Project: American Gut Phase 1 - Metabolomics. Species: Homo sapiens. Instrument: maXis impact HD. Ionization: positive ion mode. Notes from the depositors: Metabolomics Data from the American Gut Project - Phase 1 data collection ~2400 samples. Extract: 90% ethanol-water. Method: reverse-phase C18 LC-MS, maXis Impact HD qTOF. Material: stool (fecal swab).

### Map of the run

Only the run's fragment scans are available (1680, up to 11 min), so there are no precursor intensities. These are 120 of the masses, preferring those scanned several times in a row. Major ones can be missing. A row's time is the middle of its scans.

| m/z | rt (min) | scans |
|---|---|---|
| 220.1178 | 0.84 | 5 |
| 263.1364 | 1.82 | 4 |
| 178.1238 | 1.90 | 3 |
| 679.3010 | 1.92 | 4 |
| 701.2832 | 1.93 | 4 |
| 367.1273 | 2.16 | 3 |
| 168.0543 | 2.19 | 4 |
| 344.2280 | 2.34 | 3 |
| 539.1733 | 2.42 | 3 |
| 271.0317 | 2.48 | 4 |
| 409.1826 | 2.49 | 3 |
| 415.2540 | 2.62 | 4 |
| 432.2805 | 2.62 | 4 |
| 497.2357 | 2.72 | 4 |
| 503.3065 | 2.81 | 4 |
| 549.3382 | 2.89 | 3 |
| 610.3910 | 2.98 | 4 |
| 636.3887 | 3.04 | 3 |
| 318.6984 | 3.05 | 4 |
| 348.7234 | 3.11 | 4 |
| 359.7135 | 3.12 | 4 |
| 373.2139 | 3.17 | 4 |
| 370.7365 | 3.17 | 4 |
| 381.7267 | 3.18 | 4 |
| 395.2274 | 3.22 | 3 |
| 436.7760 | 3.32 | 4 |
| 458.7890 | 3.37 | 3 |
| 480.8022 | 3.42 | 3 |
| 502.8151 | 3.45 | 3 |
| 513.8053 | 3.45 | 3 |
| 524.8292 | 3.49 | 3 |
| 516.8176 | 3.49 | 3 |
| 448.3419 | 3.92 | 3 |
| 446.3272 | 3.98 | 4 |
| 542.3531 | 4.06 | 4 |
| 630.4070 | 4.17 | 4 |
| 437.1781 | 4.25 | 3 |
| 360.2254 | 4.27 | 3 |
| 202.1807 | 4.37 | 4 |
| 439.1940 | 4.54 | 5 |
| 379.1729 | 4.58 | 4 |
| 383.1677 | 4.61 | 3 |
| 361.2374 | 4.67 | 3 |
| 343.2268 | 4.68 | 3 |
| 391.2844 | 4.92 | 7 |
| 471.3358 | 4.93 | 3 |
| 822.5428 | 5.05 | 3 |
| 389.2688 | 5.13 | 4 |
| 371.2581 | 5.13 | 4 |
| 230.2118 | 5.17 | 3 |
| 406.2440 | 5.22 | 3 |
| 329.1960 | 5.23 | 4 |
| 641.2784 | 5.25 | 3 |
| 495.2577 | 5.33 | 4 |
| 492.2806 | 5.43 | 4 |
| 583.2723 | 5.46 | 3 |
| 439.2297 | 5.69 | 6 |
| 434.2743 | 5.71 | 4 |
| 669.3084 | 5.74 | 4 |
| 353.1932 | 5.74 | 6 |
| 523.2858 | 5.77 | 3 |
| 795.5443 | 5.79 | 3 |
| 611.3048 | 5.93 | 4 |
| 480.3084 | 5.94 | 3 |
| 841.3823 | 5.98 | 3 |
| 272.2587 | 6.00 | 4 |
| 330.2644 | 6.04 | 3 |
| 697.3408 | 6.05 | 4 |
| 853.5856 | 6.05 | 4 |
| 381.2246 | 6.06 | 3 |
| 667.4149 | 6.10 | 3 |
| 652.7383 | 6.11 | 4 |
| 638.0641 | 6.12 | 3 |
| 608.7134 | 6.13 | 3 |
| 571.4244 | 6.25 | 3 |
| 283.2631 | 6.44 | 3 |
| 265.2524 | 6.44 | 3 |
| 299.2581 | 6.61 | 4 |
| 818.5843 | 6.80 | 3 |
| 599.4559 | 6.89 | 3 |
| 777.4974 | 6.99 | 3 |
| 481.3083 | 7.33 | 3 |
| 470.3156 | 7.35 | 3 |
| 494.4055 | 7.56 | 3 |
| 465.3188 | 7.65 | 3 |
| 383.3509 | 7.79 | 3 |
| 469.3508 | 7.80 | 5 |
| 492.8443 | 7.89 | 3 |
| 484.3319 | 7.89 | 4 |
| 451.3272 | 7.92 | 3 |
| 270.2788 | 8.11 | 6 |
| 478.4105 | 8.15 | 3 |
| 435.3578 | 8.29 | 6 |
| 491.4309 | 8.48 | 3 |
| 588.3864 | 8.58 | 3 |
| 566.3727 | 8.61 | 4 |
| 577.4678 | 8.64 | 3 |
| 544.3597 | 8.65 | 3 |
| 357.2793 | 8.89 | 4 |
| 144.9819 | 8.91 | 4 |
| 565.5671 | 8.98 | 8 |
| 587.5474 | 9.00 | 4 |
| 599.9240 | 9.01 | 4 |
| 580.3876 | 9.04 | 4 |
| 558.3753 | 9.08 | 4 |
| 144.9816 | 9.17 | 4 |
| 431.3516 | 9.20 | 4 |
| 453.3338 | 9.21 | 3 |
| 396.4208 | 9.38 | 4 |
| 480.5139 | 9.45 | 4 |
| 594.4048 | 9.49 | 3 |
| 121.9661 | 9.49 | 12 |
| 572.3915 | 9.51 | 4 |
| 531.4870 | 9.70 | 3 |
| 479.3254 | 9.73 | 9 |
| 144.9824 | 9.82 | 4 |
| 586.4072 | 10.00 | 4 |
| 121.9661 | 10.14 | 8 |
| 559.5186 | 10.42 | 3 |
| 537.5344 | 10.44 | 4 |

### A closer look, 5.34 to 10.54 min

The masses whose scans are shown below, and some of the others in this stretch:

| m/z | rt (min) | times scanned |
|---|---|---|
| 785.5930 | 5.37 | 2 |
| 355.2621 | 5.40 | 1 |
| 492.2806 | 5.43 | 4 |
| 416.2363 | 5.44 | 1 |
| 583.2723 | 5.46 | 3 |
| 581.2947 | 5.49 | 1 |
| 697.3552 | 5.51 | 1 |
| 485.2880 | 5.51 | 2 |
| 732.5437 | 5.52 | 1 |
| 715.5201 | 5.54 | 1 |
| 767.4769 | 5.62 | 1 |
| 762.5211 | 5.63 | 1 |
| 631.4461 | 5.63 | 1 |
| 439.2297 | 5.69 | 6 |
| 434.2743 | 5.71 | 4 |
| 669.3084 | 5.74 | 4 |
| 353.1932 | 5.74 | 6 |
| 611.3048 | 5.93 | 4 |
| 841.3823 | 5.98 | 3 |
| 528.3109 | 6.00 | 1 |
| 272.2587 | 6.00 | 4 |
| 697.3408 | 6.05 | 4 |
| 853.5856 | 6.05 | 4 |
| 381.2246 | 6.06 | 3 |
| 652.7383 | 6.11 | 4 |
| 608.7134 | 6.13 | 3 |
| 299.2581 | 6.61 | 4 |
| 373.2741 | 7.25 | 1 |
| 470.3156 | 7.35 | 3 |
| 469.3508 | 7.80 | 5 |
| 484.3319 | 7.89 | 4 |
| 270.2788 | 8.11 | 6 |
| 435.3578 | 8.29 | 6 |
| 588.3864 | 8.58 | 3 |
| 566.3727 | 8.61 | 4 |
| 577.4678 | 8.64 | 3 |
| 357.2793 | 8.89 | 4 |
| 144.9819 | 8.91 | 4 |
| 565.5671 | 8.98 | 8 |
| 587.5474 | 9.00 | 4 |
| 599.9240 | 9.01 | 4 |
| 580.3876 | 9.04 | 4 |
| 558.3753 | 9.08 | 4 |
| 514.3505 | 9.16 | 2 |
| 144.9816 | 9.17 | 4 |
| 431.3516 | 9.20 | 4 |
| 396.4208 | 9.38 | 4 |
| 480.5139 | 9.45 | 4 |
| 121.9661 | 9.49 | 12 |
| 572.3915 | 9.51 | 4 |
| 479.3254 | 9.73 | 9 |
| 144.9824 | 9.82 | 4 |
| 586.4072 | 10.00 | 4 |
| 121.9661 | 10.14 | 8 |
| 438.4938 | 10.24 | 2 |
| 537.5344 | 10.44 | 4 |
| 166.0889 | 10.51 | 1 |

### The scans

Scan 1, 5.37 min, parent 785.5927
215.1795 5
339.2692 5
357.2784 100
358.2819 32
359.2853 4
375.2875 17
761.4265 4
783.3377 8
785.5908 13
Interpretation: Composition C48H81O8+; not identified further. This scan alone may not settle the call.
Assigned peaks:
215.1795 C16H23+
339.2692 C24H35O+
357.2784 C24H37O2+
375.2875 C24H39O3+
785.5908 C48H81O8+ (precursor)

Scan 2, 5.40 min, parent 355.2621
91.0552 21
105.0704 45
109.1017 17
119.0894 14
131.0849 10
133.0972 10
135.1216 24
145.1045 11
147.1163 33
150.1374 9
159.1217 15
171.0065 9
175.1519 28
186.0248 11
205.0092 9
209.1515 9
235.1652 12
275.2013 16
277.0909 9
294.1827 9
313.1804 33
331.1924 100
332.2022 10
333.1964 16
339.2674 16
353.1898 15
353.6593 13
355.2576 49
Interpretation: Composition C24H35O2+; not identified further. This scan alone may not settle the call. Some main peaks are unassigned, so the spectrum may be mixed.

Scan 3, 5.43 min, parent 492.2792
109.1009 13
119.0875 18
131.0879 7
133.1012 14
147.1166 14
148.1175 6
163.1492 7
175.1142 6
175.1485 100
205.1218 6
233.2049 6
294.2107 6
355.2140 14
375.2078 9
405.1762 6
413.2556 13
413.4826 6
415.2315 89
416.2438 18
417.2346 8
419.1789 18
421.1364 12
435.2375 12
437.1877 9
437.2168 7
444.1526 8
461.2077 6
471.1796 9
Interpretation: Ion C23H42NO10+, likely [M+NH4]+ of C23H38O10; structure open. This scan alone may not settle the call.
Assigned peaks:
109.1009 C8H13+
147.1166 C11H15+
175.1485 C13H19+
205.1218 C13H17O2+
355.2140 C22H29NO3+•
405.1762 C18H29O10+ loss of C5H13N
415.2315 C21H35O8+ loss of C2H7NO2

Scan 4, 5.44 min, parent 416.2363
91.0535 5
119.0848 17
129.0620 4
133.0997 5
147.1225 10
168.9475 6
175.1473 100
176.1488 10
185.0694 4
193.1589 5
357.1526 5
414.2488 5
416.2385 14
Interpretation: Tentative composition C23H34N3O2S+. This scan alone may not settle the call.
Assigned peaks:
91.0535 C7H7+
119.0848 C9H11+
175.1473 C13H19+
193.1589 C13H21O+
416.2385 C23H34N3O2S+ (precursor)
Chance of each structure for C23H33N3O2S [M+H]+:
Cc1cc(C(C)(C)C)cc(C)c1CN1CCN(c2ccc(S(N)(=O)=O)cc2)CC1: 0.10
none of these: 0.90

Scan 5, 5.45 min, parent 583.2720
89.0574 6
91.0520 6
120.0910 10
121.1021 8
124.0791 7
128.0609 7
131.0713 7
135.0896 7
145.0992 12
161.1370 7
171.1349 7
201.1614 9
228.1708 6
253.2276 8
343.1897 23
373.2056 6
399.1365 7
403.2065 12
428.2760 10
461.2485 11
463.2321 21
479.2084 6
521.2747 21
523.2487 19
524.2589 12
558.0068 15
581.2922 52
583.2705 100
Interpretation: Tentative composition C27H44NaO12+.

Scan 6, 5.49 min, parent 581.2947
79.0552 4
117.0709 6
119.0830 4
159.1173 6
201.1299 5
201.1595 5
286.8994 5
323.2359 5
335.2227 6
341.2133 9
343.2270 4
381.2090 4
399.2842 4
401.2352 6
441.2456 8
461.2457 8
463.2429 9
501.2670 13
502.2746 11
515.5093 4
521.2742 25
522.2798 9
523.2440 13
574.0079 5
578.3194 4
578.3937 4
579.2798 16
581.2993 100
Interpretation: Neutral losses: C2H4O2 to 521.2742. Small ions: 159.1173 C12H15+. No confident formula. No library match.

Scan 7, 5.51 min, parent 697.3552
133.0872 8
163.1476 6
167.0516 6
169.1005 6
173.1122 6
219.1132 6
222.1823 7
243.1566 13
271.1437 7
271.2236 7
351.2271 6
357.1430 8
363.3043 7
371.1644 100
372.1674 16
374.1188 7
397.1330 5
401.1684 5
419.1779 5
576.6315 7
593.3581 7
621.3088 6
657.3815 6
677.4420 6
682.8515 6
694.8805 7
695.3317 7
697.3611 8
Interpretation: Small ions: 169.1005 C13H13+, 163.1476 C12H19+. No confident formula. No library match.

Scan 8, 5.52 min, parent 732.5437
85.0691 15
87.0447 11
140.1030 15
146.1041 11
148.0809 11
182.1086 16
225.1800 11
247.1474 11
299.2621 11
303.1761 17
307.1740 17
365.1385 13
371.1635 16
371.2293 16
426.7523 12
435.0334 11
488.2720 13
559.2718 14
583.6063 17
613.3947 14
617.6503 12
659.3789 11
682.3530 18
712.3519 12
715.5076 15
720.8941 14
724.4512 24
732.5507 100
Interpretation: Tentative composition C36H78NO13+. This scan alone may not settle the call. Some main peaks are unassigned, so the spectrum may be mixed.

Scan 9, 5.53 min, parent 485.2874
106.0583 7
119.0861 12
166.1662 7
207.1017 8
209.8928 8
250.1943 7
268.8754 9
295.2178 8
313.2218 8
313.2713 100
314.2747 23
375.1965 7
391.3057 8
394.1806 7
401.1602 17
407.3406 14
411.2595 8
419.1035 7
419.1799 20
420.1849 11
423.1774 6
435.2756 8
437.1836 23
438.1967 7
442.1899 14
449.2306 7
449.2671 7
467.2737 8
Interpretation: Probably LPG 16:0, C22H45O9P, as [M+H]+.

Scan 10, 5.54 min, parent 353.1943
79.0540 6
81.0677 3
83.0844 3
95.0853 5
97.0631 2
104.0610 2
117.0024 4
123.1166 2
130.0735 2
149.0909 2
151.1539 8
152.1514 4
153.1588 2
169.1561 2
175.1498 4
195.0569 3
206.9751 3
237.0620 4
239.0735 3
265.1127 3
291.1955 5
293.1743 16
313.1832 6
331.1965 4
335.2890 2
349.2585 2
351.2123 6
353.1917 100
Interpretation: Tentative composition C17H30NaO6+. This scan alone may not settle the call.

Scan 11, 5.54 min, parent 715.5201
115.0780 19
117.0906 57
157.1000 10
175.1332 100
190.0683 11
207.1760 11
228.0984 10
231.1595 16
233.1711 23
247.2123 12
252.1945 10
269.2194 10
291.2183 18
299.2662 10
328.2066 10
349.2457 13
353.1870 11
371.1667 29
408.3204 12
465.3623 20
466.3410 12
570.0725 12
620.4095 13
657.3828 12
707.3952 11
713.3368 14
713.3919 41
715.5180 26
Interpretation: Composition C36H75O13+; not identified further. This scan alone may not settle the call.

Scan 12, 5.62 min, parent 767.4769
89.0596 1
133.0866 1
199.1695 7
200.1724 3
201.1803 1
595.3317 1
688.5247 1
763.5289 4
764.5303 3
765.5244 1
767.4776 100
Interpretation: [M+Na]+ of C36H72O15; best candidate, uncertain: CCCCCCCCCC(=O)OCCOCCOCCOCCOCCOCCOCCOCCOCCOCCOCCOCCOCCO.

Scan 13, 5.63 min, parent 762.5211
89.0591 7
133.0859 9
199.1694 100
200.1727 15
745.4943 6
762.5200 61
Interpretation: Comes out with scan 12, and together they fit one molecule, C36H72O15, as [M+Na]+ there and [M+NH4]+ here. [M+NH4]+ of C36H72O15, probably CCCCCCCCCC(=O)OCCOCCOCCOCCOCCOCCOCCOCCOCCOCCOCCOCCOCCO.
Assigned peaks:
89.0591 C4H9O2+ (*CCOCCO)
199.1694 C12H23O2+ (*CCOC(=O)CCCCCCCCC)
745.4943 C36H73O15+ loss of NH3
762.5200 C36H76NO15+ (precursor)
Chance of each structure for C36H72O15 [M+NH4]+:
CCCCCCCCCC(=O)OCCOCCOCCOCCOCCOCCOCCOCCOCCOCCOCCOCCOCCO: 0.73
none of these: 0.27

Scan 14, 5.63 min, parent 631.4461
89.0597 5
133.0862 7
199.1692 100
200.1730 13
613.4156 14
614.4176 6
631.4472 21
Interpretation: Small ions: 89.0597 C4H9O2+. No confident formula. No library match.

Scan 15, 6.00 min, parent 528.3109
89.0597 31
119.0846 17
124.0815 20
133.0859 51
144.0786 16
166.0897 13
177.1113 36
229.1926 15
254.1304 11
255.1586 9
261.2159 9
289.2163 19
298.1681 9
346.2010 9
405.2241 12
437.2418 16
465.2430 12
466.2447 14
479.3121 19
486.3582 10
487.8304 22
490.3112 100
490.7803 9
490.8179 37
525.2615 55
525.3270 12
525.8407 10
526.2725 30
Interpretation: Small ions: 119.0846 C9H11+, 89.0597 C4H9O2+. Often a marker: 89.0597 (polyethylene glycol unit); isomers are possible. No confident formula. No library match.

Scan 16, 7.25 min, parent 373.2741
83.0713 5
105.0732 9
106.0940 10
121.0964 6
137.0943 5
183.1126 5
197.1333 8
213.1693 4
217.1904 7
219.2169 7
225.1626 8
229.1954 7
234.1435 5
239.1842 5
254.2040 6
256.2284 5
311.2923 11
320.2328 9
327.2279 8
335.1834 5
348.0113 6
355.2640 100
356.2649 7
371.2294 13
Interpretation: Ion C24H37O3+, likely [M+H]+ of C24H36O3; structure open. Class: Steroids and steroid derivatives.
Assigned peaks:
197.1333 C15H17+
225.1626 C17H21+
229.1954 C17H25+
355.2640 C24H35O2+ loss of H2O
Chance of each structure for C24H40O5 [M+H-2H2O]+:
cholic acid, CC(CCC(=O)O)C1CCC2C3C(O)CC4CC(O)CCC4(C)C3CC(O)C12C: 0.13
none of these: 0.87

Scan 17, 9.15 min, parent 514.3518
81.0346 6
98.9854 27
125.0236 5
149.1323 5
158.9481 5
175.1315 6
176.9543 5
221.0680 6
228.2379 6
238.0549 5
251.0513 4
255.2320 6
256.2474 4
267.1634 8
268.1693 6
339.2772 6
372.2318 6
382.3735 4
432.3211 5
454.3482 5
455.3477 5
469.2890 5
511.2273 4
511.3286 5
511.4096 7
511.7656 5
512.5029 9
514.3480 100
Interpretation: Small ions: 149.1323 C11H17+, 125.0236 C6H5O3+. No confident formula. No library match.

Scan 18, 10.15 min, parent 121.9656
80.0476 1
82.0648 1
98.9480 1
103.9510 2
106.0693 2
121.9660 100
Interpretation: Likely inorganic or metal-containing ion. This scan alone may not settle the call.

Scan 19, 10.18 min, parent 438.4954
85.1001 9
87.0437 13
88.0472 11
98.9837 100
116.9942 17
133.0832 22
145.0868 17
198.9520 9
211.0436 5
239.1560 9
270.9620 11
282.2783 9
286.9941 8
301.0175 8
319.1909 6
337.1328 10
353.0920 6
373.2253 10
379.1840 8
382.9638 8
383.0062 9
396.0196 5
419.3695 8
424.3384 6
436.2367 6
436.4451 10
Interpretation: Small ions: 87.0437 C4H7O2+, 85.1001 C6H13+. No confident formula. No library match.

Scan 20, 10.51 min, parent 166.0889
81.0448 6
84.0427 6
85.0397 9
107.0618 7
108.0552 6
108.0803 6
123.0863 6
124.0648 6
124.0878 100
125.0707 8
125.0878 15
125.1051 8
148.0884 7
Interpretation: No confident formula. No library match.

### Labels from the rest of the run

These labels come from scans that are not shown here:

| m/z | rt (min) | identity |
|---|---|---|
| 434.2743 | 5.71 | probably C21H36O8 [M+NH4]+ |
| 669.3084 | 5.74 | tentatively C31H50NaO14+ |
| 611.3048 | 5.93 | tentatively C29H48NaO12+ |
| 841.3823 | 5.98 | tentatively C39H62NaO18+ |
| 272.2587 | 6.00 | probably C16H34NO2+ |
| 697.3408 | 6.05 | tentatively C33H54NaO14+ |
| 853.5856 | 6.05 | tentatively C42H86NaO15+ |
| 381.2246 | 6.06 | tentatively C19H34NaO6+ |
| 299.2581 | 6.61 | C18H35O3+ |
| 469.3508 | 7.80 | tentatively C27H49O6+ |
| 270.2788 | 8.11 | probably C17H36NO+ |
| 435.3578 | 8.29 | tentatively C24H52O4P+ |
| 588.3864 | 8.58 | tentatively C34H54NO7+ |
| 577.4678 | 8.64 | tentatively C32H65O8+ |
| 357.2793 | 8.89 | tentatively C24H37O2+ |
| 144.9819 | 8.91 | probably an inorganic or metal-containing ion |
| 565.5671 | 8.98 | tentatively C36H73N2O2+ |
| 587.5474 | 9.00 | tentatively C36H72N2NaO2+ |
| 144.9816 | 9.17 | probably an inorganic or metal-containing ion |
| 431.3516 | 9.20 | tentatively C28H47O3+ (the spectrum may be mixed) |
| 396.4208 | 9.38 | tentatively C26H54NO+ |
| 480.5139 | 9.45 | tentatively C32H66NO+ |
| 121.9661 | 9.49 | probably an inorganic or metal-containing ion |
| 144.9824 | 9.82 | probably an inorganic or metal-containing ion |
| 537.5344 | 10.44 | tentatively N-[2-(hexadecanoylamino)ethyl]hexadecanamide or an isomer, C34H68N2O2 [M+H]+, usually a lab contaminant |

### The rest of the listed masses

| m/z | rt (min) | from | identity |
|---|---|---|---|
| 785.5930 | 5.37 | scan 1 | probably C48H81O8+ |
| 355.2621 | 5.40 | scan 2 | probably C24H35O2+ (the spectrum may be mixed) |
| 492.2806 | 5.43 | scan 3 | probably C23H38O10 [M+NH4]+ |
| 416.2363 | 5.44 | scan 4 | tentatively C23H34N3O2S+ |
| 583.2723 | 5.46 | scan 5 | tentatively C27H44NaO12+ |
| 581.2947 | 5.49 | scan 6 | unassigned |
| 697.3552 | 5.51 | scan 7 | unassigned |
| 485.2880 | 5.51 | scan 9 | likely LPG 16:0, C22H45O9P [M+H]+ |
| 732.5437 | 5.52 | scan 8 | tentatively C36H78NO13+ (the spectrum may be mixed) |
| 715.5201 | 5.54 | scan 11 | probably C36H75O13+ |
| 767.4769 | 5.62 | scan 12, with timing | probably [M+Na]+ of the molecule that gives 762.5211 (C36H72O15), usually a lab contaminant |
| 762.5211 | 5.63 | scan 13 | likely CCCCCCCCCC(=O)OCCOCCOCCOCCOCCOCCOCCOCCOCCOCCOCCOCCOCCO, C36H72O15 [M+NH4]+, usually a lab contaminant |
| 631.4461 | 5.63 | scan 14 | unassigned |
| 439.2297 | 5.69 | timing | probably [M+Na]+ of the molecule that gives 434.2743 (C21H36O8) |
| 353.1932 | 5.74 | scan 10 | tentatively C17H30NaO6+ |
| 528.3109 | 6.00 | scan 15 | unassigned |
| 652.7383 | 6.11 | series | probably an ethoxylated polymer, one of a series with steps of C2H4O |
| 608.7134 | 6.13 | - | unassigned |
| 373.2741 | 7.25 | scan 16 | probably C24H36O3 [M+H]+ |
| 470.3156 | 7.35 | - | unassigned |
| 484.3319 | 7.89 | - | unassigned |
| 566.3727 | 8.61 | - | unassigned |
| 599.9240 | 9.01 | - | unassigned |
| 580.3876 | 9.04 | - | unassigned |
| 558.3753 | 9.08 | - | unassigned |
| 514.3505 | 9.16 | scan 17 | unassigned |
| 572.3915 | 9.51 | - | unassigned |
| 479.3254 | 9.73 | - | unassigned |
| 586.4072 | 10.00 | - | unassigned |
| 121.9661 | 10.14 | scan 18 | probably an inorganic or metal-containing ion |
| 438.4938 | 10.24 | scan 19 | unassigned |
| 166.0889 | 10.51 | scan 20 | unassigned |

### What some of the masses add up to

- At 5.63 min, 2 masses probably come from one molecule, likely CCCCCCCCCC(=O)OCCOCCOCCOCCOCCOCCOCCOCCOCCOCCOCCOCCOCCO (C36H72O15), usually a lab contaminant: 762.5211 [M+NH4]+ and 767.4769 [M+Na]+.
- At 5.71 min, 2 masses probably come from one molecule, C21H36O8: 434.2743 [M+NH4]+ and 439.2297 [M+Na]+.